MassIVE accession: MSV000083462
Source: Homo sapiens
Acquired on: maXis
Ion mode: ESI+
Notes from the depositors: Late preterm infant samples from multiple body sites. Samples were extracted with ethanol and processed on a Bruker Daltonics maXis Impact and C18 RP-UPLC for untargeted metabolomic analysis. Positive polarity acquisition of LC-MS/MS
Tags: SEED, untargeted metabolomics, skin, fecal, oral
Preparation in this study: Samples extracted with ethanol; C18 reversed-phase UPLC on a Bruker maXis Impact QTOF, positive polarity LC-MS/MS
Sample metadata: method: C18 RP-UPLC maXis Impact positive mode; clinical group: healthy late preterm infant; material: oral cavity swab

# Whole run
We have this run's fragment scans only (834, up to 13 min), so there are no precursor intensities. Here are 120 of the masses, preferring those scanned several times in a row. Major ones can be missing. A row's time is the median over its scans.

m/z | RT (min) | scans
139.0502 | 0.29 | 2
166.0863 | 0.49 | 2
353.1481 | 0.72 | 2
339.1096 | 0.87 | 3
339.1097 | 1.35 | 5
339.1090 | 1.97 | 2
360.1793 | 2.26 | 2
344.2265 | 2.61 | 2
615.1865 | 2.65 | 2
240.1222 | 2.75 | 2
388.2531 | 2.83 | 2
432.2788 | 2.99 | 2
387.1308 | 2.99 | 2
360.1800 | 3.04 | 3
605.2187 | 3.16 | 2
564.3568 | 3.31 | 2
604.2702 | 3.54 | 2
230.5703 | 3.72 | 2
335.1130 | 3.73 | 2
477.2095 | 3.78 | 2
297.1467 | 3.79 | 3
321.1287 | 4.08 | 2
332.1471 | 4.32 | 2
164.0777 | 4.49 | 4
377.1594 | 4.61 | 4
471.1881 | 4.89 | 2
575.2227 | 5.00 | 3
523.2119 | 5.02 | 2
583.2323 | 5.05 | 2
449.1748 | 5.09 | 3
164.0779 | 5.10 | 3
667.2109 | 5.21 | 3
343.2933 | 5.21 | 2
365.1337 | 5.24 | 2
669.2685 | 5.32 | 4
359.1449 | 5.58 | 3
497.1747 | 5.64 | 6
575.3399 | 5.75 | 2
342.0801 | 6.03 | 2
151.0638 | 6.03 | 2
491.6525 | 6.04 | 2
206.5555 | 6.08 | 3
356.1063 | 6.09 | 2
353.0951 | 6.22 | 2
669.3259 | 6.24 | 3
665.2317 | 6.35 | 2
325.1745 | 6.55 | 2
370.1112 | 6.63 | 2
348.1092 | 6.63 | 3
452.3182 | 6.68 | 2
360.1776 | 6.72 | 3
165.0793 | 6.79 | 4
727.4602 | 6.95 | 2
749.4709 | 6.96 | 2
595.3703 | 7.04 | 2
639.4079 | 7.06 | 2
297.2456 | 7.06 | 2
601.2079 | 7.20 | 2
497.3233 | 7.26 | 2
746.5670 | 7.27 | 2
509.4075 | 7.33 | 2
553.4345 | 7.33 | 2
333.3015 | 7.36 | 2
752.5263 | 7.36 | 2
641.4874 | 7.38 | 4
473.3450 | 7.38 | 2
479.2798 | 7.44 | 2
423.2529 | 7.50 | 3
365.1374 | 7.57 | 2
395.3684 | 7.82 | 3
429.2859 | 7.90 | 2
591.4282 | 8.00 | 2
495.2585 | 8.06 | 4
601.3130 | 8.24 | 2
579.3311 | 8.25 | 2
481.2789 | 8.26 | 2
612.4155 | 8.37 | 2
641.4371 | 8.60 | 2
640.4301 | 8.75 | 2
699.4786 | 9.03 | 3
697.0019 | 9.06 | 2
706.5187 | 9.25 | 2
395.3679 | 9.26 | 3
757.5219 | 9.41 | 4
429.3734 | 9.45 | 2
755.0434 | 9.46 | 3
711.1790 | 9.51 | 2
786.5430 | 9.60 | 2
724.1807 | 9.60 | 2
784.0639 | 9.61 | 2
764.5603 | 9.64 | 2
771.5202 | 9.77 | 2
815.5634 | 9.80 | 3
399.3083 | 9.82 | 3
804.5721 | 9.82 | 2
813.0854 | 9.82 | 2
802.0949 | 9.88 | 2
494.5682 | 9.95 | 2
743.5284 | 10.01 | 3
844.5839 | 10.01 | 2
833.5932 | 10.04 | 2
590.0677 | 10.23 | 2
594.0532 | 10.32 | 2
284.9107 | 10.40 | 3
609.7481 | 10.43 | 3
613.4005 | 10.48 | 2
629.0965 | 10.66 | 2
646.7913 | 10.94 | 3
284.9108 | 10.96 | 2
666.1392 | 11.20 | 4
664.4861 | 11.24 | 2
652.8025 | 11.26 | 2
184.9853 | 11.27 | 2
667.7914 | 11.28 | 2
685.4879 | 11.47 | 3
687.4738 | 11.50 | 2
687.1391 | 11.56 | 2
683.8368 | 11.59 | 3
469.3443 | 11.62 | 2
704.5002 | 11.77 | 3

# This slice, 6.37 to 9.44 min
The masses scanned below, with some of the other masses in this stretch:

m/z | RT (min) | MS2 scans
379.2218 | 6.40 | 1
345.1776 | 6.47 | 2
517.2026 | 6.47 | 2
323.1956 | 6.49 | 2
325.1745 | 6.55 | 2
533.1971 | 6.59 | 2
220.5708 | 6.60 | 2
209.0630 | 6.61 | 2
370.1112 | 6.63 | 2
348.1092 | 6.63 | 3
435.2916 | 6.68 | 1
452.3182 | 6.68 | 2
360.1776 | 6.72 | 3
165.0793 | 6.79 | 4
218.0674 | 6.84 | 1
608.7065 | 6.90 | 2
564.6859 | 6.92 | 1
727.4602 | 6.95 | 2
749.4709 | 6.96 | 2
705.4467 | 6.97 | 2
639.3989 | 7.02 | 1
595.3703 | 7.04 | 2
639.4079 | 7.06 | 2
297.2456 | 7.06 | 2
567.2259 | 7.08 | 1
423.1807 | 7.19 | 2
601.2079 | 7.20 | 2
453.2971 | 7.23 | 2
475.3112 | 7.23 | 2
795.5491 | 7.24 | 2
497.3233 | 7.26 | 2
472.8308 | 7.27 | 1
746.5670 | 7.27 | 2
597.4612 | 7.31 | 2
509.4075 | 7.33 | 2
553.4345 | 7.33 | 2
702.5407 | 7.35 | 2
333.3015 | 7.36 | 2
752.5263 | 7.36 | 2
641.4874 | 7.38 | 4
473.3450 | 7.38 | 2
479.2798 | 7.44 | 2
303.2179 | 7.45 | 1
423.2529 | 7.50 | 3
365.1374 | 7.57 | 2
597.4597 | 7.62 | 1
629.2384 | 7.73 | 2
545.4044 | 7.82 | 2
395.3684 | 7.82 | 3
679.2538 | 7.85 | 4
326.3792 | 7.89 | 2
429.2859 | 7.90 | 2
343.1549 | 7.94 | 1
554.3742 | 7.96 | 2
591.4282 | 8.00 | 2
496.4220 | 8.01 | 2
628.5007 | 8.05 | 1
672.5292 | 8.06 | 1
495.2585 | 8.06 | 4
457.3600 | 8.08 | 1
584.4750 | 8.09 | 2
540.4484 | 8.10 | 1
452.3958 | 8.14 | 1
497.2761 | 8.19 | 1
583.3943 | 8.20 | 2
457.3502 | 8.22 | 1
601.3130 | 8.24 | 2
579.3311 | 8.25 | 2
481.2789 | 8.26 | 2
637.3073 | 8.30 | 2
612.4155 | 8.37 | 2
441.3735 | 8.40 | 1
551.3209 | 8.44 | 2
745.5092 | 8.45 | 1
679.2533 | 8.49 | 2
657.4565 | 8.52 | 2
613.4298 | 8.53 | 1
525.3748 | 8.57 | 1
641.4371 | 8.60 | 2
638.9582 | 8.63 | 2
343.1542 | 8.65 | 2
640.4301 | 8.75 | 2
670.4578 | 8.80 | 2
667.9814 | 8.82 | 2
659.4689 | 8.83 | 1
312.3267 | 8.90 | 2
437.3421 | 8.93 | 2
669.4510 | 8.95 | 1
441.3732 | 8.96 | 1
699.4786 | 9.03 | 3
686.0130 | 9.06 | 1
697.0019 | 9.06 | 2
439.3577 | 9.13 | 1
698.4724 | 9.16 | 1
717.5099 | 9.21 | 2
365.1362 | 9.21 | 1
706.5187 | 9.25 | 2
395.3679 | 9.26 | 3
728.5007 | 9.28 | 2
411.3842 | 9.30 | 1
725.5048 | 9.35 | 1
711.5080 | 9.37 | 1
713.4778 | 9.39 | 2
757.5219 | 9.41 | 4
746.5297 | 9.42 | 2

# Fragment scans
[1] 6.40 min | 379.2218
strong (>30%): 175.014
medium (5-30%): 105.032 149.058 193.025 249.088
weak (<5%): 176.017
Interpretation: Ranked ion formulas (unconfirmed): C20H31N2O5+, score 0.29. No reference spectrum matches.

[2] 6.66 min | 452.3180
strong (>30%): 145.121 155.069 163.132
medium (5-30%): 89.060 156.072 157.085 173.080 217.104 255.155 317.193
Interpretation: [M+NH4]+ of C22H42O8; best candidate, uncertain: Bis[2-(2-butoxyethoxy)ethyl] hexandioate, CCCCOCCOCCOC(=O)CCCCC(=O)OCCOCCOCCCC.
Candidates for C22H42O8 [M+NH4]+, with the chance of each: Bis[2-(2-butoxyethoxy)ethyl] hexandioate, CCCCOCCOCCOC(=O)CCCCC(=O)OCCOCCOCCCC: 66%; bis[2-[2-(2-methylpropoxy)ethoxy]ethyl] hexanedioate, CC(C)COCCOCCOC(=O)CCCCC(=O)OCCOCCOCC(C)C: 5%; something else: 29%
Peak formulas, by exact mass: 89.060: C4H9O2+; 145.121: C8H17O2+; 155.069: C8H11O3+; 157.085: C8H13O3+; 163.132: C8H19O3+; 173.080: C8H13O4+

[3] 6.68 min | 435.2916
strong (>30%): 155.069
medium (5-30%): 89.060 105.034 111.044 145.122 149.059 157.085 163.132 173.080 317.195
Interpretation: Comes out with scan 2, and the two masses fit one molecule, C22H42O8, as [M+NH4]+ there and [M+H]+ here. So this ion is probably C22H43O8+.
Peak formulas, by exact mass: 89.060: C4H9O2+; 105.034: C7H5O+; 111.044: C6H7O2+; 145.122: C8H17O2+; 149.059: C9H9O2+; 155.069: C8H11O3+; 157.085: C8H13O3+; 163.132: C8H19O3+; 173.080: C8H13O4+; 317.195: C16H29O6+

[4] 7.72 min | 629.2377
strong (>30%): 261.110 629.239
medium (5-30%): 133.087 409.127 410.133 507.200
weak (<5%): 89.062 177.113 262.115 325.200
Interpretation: [2M+H]+ of C18H18O5; best candidate, uncertain: Diethylene glycol dibenzoate, O=C(OCCOCCOC(=O)c1ccccc1)c1ccccc1. This ion alone may not settle the call.
Peak formulas, by exact mass: 261.110: C15H17O4+; 409.127: C23H21O7+; 507.200: C29H31O8+; 629.239: C36H37O10+ (precursor)

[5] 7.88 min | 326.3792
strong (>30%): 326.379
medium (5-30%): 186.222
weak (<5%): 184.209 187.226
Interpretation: Didecyl-dimethylammonium, CCCCCCCCCC[N+](C)(C)CCCCCCCCCC or a close isomer (C22H48N, [M]+). Class: Organonitrogen compounds.
Peak formulas, by exact mass: 186.222: C12H28N+; 326.379: C22H48N+ (precursor)

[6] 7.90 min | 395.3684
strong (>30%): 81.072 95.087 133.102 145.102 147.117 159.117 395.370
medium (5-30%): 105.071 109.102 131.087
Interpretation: Ion C29H47+, likely [M+H-2H2O]+ of C29H50O2; structure open. Class: Steroids and steroid derivatives.
Peak formulas, by exact mass: 95.087: C7H11+; 105.071: C8H9+; 109.102: C8H13+; 131.087: C10H11+; 133.102: C10H13+; 145.102: C11H13+; 147.117: C11H15+; 159.117: C12H15+; 395.370: C29H47+ (precursor)

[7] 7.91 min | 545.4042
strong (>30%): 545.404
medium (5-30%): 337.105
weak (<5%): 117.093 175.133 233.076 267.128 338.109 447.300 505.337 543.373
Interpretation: Best ion formula, uncertain: C28H58NaO8+. This ion alone may not settle the call.

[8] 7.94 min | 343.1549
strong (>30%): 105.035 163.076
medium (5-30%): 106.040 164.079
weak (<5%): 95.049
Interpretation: [M+H]+ of C20H22O5; best candidate, uncertain: Di(propylene glycol) dibenzoate, CC(COCC(C)OC(=O)c1ccccc1)OC(=O)c1ccccc1. Class: Benzene and substituted derivatives.
Candidates for C20H22O5 [M+H]+, with the chance of each: Di(propylene glycol) dibenzoate, CC(COCC(C)OC(=O)c1ccccc1)OC(=O)c1ccccc1: 61%; 2-(2-benzoyloxypropoxy)propyl benzoate, CC(COC(=O)c1ccccc1)OCC(C)OC(=O)c1ccccc1: 11%; 3-(3-benzoyloxypropoxy)propyl benzoate, O=C(OCCCOCCCOC(=O)c1ccccc1)c1ccccc1: 10%; 2-(1-benzoyloxypropan-2-yloxy)propyl benzoate, CC(COC(=O)c1ccccc1)OC(C)COC(=O)c1ccccc1: 9%; something else: 9%
Peak formulas, by exact mass: 105.035: C7H5O+; 163.076: C10H11O2+

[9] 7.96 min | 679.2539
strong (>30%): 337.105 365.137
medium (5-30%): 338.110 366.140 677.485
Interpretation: Ranked ion formulas (unconfirmed): C40H39O10+, score 0.12. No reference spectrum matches.

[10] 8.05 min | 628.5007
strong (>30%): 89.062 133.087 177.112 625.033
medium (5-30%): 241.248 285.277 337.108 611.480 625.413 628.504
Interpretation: Best ion formula, uncertain: C32H70NO10+. A better scan would help confirm this.

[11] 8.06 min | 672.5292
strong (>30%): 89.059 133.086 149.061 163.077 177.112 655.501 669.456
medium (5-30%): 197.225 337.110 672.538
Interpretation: Best ion formula, uncertain: C34H74NO11+. A better scan would help confirm this.
Candidates for C34H70O11 [M+NH4]+, with the chance of each: CCCCCCCCCCCCCCOCCOCCOCCOCCOCCOCCOCCOCCOCCOCCO: 24%; CCCCCCCOCCOCCOCCOCCOCCOCCOCCOCCOCCOCCOCCCCCCC: 4%; CCCCCCCCOCCOCCOCCOCCOCCOCCOCCOCCOCCOCCOCCCCCC: 3%; something else: 69%
Peak formulas, by exact mass: 89.059: C4H9O2+; 133.086: C6H13O3+; 149.061: C9H9O2+; 163.077: C10H11O2+; 177.112: C8H17O4+; 197.225: C14H29+; 655.501: C34H71O11+

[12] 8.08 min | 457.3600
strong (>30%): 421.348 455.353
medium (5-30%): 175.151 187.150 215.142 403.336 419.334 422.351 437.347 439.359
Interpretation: Best ion formula, uncertain: C30H47O3+. What was isolated is the M+2 isotope of that ion.

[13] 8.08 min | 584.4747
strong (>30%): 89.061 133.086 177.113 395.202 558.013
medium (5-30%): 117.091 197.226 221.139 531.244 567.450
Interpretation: Tentatively CCCCCCCCCCCCCCOCCOCCOCCOCCOCCOCCOCCOCCO or a related isomer (C30H62O9, [M+NH4]+). A better scan would help confirm this.
Peak formulas, by exact mass: 117.091: C6H13O2+; 133.086: C6H13O3+; 177.113: C8H17O4+; 197.226: C14H29+; 221.139: C10H21O5+; 567.450: C30H63O9+

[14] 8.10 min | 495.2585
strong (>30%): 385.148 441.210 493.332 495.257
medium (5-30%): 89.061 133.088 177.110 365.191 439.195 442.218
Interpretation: Precursor loses C4H8 to 439.195. By mass alone: 89.061 C4H9O2+. No formula scored well. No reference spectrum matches.

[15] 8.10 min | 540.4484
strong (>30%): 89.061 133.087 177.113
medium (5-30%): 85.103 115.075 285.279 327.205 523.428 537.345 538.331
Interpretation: Tentatively CCCCCCCCCCCCCCOCCOCCOCCOCCOCCOCCOCCO or a related isomer (C28H58O8, [M+NH4]+). Class: Organooxygen compounds. A better scan would help confirm this.
Peak formulas, by exact mass: 115.075: C6H11O2+; 285.279: C18H37O2+

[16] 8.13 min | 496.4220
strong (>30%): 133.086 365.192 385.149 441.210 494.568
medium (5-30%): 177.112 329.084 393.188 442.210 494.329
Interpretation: Best ion formula, uncertain: C26H58NO7+. A better scan would help confirm this. Some main peaks are unassigned, so the spectrum may be mixed.

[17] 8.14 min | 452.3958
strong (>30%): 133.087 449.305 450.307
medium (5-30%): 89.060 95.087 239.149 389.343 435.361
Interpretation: Ion formula C24H54NO6+; adduct and structure open. A better scan would help confirm this. Some main peaks are unassigned, so the spectrum may be mixed.

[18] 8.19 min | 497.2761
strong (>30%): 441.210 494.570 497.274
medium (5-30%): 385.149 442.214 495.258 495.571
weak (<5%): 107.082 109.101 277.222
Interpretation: Ion formula C28H43NaO4P+; adduct and structure open. This ion alone may not settle the call.

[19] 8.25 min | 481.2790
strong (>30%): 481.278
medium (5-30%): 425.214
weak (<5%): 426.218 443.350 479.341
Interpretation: Ion C24H42NaO8+, likely [M+Na]+ of C24H42O8; structure open. Class: Carboxylic acids and derivatives. This ion alone may not settle the call.
Peak formulas, by exact mass: 425.214: C20H34NaO8+; 481.278: C24H42NaO8+ (precursor)

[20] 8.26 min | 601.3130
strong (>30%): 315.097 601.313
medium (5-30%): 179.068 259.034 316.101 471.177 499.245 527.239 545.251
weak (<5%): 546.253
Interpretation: Ion C28H51NaO10P+, likely [M+Na]+ of C28H51O10P; structure open. A better scan would help confirm this.
Peak formulas, by exact mass: 471.177: C20H33NaO9P+; 527.239: C24H41NaO9P+; 545.251: C24H43NaO10P+; 601.313: C28H51NaO10P+ (precursor)

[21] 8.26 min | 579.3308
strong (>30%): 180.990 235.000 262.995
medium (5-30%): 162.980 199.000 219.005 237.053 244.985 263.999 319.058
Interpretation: Elutes with scan 20, and the two masses fit one molecule, C28H51O10P, as [M+Na]+ there and [M+H]+ here. The ion is then C28H52O10P+.
Candidates for C28H51O10P [M+H]+, with the chance of each: CCCCOC(=O)CC(C(=O)OCCCC)P(=O)(OCCCC)C(CC(=O)OCCCC)C(=O)OCCCC (in silico): 13%; something else: 87%
Peak formulas, by exact mass: 162.980: C4H4O5P+; 180.990: C4H6O6P+; 244.985: C8H6O7P+

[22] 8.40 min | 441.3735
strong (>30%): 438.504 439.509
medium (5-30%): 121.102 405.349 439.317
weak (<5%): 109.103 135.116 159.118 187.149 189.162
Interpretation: Ion formula C30H49O2+; adduct and structure open. A better scan would help confirm this. Some main peaks are unassigned, so the spectrum may be mixed.

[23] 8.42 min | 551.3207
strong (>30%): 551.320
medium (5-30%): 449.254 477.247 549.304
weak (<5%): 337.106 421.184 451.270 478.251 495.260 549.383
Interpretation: Best ion formula, uncertain: C28H48NaO9+. This ion alone may not settle the call.
Peak formulas, by exact mass: 421.184: C20H30NaO8+; 477.247: C24H38NaO8+; 495.260: C24H40NaO9+; 551.320: C28H48NaO9+ (precursor)

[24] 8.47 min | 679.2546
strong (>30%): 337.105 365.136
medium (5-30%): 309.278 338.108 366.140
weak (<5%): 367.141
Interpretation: Ranked ion formulas (unconfirmed): C40H39O10+, score 0.17. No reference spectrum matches.

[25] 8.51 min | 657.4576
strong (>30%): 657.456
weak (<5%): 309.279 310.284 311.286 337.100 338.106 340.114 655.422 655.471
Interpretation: Ion formula C34H66NaO10+; adduct and structure open. This ion alone may not settle the call.

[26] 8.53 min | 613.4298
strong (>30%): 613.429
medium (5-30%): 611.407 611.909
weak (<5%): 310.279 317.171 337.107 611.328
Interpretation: Ion formula C32H62NaO9+; adduct and structure open. This ion alone may not settle the call.

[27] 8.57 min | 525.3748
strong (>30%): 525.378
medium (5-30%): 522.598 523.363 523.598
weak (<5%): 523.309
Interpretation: Ion formula C28H54NaO7+; adduct and structure open. A better scan would help confirm this.

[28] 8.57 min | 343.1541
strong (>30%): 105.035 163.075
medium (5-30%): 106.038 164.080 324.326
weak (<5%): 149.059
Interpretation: [M+H]+ of C20H22O5; best candidate, uncertain: Di(propylene glycol) dibenzoate, CC(COCC(C)OC(=O)c1ccccc1)OC(=O)c1ccccc1. Class: Benzene and substituted derivatives.
Candidates for C20H22O5 [M+H]+, with the chance of each: Di(propylene glycol) dibenzoate, CC(COCC(C)OC(=O)c1ccccc1)OC(=O)c1ccccc1: 60%; 2-(2-benzoyloxypropoxy)propyl benzoate, CC(COC(=O)c1ccccc1)OCC(C)OC(=O)c1ccccc1: 11%; 3-(3-benzoyloxypropoxy)propyl benzoate, O=C(OCCCOCCCOC(=O)c1ccccc1)c1ccccc1: 10%; 2-(1-benzoyloxypropan-2-yloxy)propyl benzoate, CC(COC(=O)c1ccccc1)OC(C)COC(=O)c1ccccc1: 9%; something else: 10%
Peak formulas, by exact mass: 105.035: C7H5O+; 163.075: C10H11O2+

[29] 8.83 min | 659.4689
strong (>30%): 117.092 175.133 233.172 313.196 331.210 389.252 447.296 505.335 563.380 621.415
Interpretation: Ranked ion formulas (unconfirmed): C36H67O10+, score 0.10. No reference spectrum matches.

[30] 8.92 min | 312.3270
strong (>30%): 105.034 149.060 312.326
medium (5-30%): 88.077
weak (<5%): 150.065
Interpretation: Ion formula C20H42NO+; adduct and structure open. A better scan would help confirm this. Some main peaks are unassigned, so the spectrum may be mixed.

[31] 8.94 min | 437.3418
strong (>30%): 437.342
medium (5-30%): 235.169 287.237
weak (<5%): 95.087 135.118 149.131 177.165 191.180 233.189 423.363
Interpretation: Ion formula C30H45O2+; adduct and structure open. Class: Prenol lipids. A better scan would help confirm this.
Candidates for C30H44O2 [M+H]+, with the chance of each: CC1CCC2(C)CCC3(C)C(=CC(=O)C4C5(C)C=CC(=O)C(C)(C)C5CCC43C)C2C1C (in silico): 12%; CC1(C)CCC2(C)CCC3(C)C(=CC(=O)C4C5(C)C=CC(=O)C(C)(C)C5CCC43C)C2C1 (in silico): 6%; something else: 82%
Peak formulas, by exact mass: 95.087: C7H11+; 135.118: C10H15+; 149.131: C11H17+; 177.165: C13H21+; 191.180: C14H23+; 233.189: C16H25O+; 235.169: C15H23O2+; 287.237: C20H31O+; 437.342: C30H45O2+ (precursor)

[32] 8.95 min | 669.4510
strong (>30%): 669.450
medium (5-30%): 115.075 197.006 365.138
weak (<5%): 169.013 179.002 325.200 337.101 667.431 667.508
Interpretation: Ranked ion formulas (unconfirmed): C37H66O8P+, score 0.27. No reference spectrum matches.

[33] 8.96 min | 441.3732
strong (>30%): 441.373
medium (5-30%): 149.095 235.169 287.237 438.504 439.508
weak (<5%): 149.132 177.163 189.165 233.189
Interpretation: Ion formula C30H49O2+; adduct and structure open. A better scan would help confirm this.
Candidates for C30H48O2 [M+H]+, with the chance of each: 11-oxo-alpha-amyrin, CC1CCC2(C)CCC3(C)C(=CC(=O)C4C5(C)CCC(O)C(C)(C)C5CCC43C)C2C1C: 12%; something else: 88%
Peak formulas, by exact mass: 149.095: C10H13O+; 149.132: C11H17+; 177.163: C13H21+; 189.165: C14H21+; 233.189: C16H25O+; 235.169: C15H23O2+; 287.237: C20H31O+; 441.373: C30H49O2+ (precursor)

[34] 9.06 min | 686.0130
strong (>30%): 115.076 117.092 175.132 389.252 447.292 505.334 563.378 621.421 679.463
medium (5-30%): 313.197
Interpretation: No formula scored well. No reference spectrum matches.

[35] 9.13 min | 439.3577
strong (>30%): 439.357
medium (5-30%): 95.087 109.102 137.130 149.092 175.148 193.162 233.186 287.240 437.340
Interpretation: Best ion formula, uncertain: C30H47O2+.
Peak formulas, by exact mass: 95.087: C7H11+; 109.102: C8H13+; 175.148: C13H19+; 439.357: C30H47O2+ (precursor)

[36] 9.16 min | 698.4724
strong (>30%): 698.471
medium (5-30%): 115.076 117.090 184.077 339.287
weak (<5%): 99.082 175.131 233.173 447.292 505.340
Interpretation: A weak lead: PC 30:4, C38H68NO8P, [M+H]+. A better scan would help confirm this.
Peak formulas, by exact mass: 99.082: C6H11O+; 115.076: C6H11O2+; 117.090: C6H13O2+; 175.131: C9H19O3+; 184.077: C12H10NO+; 233.173: C12H25O4+; 339.287: C21H39O3+; 505.340: C30H50O4P+; 698.471: C38H69NO8P+ (precursor)

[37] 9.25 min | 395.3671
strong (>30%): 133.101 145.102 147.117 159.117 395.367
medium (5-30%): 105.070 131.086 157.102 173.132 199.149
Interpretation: Best ion formula, uncertain: C29H47+. Class: Steroids and steroid derivatives.
Candidates, with the chance of each: Ikshusterol, CCC(CCC(C)C1CCC2C3C(O)C=C4CC(O)CCC4(C)C3CCC12C)C(C)C as [M+H-2H2O]+: 19%; Stigmast-4-ene-3,6-diol, CCC(CCC(C)C1CCC2C3CC(O)C4=CC(O)CCC4(C)C3CCC12C)C(C)C as [M+H-2H2O]+: 4%; CCC(CCC(C)C1CCC2C3C=CC4=CC=CCC4(C)C3CCC12C)C(C)C as [M+H]+: 4%; something else: 73%
Peak formulas, by exact mass: 105.070: C8H9+; 131.086: C10H11+; 133.101: C10H13+; 145.102: C11H13+; 147.117: C11H15+; 157.102: C12H13+; 159.117: C12H15+; 173.132: C13H17+; 199.149: C15H19+; 395.367: C29H47+ (precursor)

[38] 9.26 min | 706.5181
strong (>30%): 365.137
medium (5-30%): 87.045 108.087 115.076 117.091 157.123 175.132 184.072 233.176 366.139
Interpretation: By mass alone: 87.045 C4H7O2+. No formula scored well. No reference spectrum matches.

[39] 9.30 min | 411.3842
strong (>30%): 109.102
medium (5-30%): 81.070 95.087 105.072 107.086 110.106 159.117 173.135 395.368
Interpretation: Ion C26H51O3+, likely [M+H]+ of C26H50O3; structure open. A better scan would help confirm this.
Peak formulas, by exact mass: 81.070: C6H9+; 95.087: C7H11+; 107.086: C8H11+; 109.102: C8H13+; 159.117: C12H15+

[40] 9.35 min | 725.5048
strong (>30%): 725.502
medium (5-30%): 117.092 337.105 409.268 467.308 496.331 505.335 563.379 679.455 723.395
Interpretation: Precursor loses C2H6O to 679.455. No formula scored well. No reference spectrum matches.

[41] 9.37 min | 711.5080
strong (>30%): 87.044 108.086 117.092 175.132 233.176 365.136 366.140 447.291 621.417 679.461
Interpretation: By mass alone: 117.092 C6H13O2+, 87.044 C4H7O2+. No formula scored well. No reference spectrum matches.

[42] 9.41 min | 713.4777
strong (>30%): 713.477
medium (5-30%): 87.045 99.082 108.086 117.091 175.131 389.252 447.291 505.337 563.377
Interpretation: By mass alone: 99.082 C6H11O+, 87.045 C4H7O2+. No formula scored well. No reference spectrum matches.

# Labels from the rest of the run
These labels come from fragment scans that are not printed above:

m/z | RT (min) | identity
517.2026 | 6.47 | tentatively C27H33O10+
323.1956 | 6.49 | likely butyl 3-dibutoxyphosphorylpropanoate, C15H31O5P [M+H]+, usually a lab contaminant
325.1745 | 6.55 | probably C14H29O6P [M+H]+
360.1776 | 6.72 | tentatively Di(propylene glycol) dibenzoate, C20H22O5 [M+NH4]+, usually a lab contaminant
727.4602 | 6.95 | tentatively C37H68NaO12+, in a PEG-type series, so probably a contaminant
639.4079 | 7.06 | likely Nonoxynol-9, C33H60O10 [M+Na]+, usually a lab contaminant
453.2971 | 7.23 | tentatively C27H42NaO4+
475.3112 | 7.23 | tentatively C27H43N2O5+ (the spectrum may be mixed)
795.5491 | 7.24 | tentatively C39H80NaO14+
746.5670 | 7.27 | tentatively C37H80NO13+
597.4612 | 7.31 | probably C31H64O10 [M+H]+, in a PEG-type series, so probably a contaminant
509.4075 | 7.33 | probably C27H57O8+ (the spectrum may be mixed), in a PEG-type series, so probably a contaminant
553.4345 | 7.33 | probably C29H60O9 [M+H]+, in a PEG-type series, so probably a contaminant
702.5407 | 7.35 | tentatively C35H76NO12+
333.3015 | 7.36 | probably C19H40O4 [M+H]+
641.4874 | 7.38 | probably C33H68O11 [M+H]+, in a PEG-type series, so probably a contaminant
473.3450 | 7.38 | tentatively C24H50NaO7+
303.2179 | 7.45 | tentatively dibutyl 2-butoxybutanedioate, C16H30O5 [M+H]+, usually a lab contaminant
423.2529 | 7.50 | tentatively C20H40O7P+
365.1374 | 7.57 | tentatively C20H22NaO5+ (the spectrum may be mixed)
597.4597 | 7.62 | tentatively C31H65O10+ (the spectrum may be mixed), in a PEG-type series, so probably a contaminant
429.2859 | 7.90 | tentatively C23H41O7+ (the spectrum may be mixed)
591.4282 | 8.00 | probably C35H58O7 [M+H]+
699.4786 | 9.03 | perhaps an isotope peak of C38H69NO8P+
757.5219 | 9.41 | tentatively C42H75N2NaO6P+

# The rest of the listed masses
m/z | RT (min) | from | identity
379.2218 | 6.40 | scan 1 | unknown
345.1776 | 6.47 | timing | probably [M+Na]+ of the molecule that gives 323.1956 (likely butyl 3-dibutoxyphosphorylpropanoate), usually a lab contaminant
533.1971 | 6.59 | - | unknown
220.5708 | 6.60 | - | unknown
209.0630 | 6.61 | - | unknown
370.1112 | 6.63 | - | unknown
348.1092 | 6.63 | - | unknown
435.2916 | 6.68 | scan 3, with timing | probably [M+H]+ of the molecule that gives 452.3182 (tentatively Bis[2-(2-butoxyethoxy)ethyl] hexandioate), usually a lab contaminant
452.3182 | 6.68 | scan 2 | tentatively Bis[2-(2-butoxyethoxy)ethyl] hexandioate, C22H42O8 [M+NH4]+, usually a lab contaminant
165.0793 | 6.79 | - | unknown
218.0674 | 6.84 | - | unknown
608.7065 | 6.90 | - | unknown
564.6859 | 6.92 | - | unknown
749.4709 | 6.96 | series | likely an ethoxylated polymer, one of a series 44.026 Da apart in neutral mass
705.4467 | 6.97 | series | likely an ethoxylated polymer, one of a series 44.026 Da apart in neutral mass
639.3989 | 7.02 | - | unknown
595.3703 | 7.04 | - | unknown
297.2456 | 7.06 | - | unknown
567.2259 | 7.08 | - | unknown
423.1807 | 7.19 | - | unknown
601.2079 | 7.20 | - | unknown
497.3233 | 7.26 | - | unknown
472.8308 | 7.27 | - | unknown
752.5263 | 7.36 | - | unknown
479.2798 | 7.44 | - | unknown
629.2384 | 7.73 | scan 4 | tentatively Diethylene glycol dibenzoate, C18H18O5 [2M+H]+, usually a lab contaminant
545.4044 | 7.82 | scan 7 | tentatively C28H58NaO8+
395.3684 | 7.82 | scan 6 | probably C29H50O2 [M+H-2H2O]+
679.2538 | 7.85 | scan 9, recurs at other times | unknown (perhaps background, or a peak's tail)
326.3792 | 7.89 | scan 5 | Didecyl-dimethylammonium or an isomer, C22H48N [M]+, usually a lab contaminant
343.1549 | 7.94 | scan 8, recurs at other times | tentatively Di(propylene glycol) dibenzoate, C20H22O5 [M+H]+, usually a lab contaminant (perhaps background, or a peak's tail)
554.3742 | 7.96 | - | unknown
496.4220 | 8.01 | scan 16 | tentatively C26H58NO7+ (the spectrum may be mixed), in a PEG-type series, so probably a contaminant
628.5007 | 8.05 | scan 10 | tentatively C32H70NO10+, in a PEG-type series, so probably a contaminant
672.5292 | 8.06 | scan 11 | tentatively C34H74NO11+, in a PEG-type series, so probably a contaminant
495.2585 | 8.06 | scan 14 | unknown
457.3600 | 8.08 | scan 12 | perhaps an isotope peak of C30H47O3+
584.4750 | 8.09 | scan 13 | tentatively CCCCCCCCCCCCCCOCCOCCOCCOCCOCCOCCOCCOCCO or an isomer, C30H62O9 [M+NH4]+, usually a lab contaminant
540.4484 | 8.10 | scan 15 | tentatively CCCCCCCCCCCCCCOCCOCCOCCOCCOCCOCCOCCO or an isomer, C28H58O8 [M+NH4]+, usually a lab contaminant
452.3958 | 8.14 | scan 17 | probably C24H54NO6+ (the spectrum may be mixed), in a PEG-type series, so probably a contaminant
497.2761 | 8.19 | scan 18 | probably C28H43NaO4P+
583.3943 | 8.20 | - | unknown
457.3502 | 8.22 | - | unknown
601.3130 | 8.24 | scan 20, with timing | probably [M+Na]+ of the molecule that gives 579.3311 (C28H51O10P)
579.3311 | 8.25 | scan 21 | probably C28H51O10P [M+H]+
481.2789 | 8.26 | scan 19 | probably C24H42O8 [M+Na]+
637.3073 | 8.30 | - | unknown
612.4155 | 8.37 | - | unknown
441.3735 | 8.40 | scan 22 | probably C30H49O2+ (the spectrum may be mixed)
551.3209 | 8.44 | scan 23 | tentatively C28H48NaO9+
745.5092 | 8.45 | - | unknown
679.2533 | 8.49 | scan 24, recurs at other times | unknown (perhaps background, or a peak's tail)
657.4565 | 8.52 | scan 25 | probably C34H66NaO10+
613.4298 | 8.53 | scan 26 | probably C32H62NaO9+
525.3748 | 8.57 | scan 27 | probably C28H54NaO7+
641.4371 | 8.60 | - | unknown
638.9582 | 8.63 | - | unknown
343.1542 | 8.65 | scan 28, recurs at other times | tentatively Di(propylene glycol) dibenzoate, C20H22O5 [M+H]+, usually a lab contaminant (perhaps background, or a peak's tail)
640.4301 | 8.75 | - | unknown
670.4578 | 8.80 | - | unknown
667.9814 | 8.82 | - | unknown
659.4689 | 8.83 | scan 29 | unknown
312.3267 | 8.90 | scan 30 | probably C20H42NO+ (the spectrum may be mixed)
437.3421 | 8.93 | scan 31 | probably C30H45O2+
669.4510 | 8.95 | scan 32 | unknown
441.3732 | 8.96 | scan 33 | probably C30H49O2+
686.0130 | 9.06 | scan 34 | unknown
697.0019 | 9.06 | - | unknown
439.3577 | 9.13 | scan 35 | tentatively C30H47O2+
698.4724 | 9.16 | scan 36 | tentatively PC 30:4, C38H68NO8P [M+H]+
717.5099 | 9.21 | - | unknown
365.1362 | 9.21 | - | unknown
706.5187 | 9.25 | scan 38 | unknown
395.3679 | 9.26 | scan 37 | tentatively C29H47+
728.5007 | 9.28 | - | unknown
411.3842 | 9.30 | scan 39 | probably C26H50O3 [M+H]+
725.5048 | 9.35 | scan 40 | unknown
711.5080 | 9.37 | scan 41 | unknown
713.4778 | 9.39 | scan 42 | unknown
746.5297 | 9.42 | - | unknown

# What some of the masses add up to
- At 6.49 min, 2 masses probably come from one molecule, likely butyl 3-dibutoxyphosphorylpropanoate (C15H31O5P), usually a lab contaminant: 323.1956 [M+H]+ and 345.1776 [M+Na]+.
- At 6.68 min, 2 masses probably come from one molecule, tentatively Bis[2-(2-butoxyethoxy)ethyl] hexandioate (C22H42O8), usually a lab contaminant: 452.3182 [M+NH4]+ and 435.2916 [M+H]+.
- At 8.25 min, 2 masses probably come from one molecule, C28H51O10P: 579.3311 [M+H]+ and 601.3130 [M+Na]+.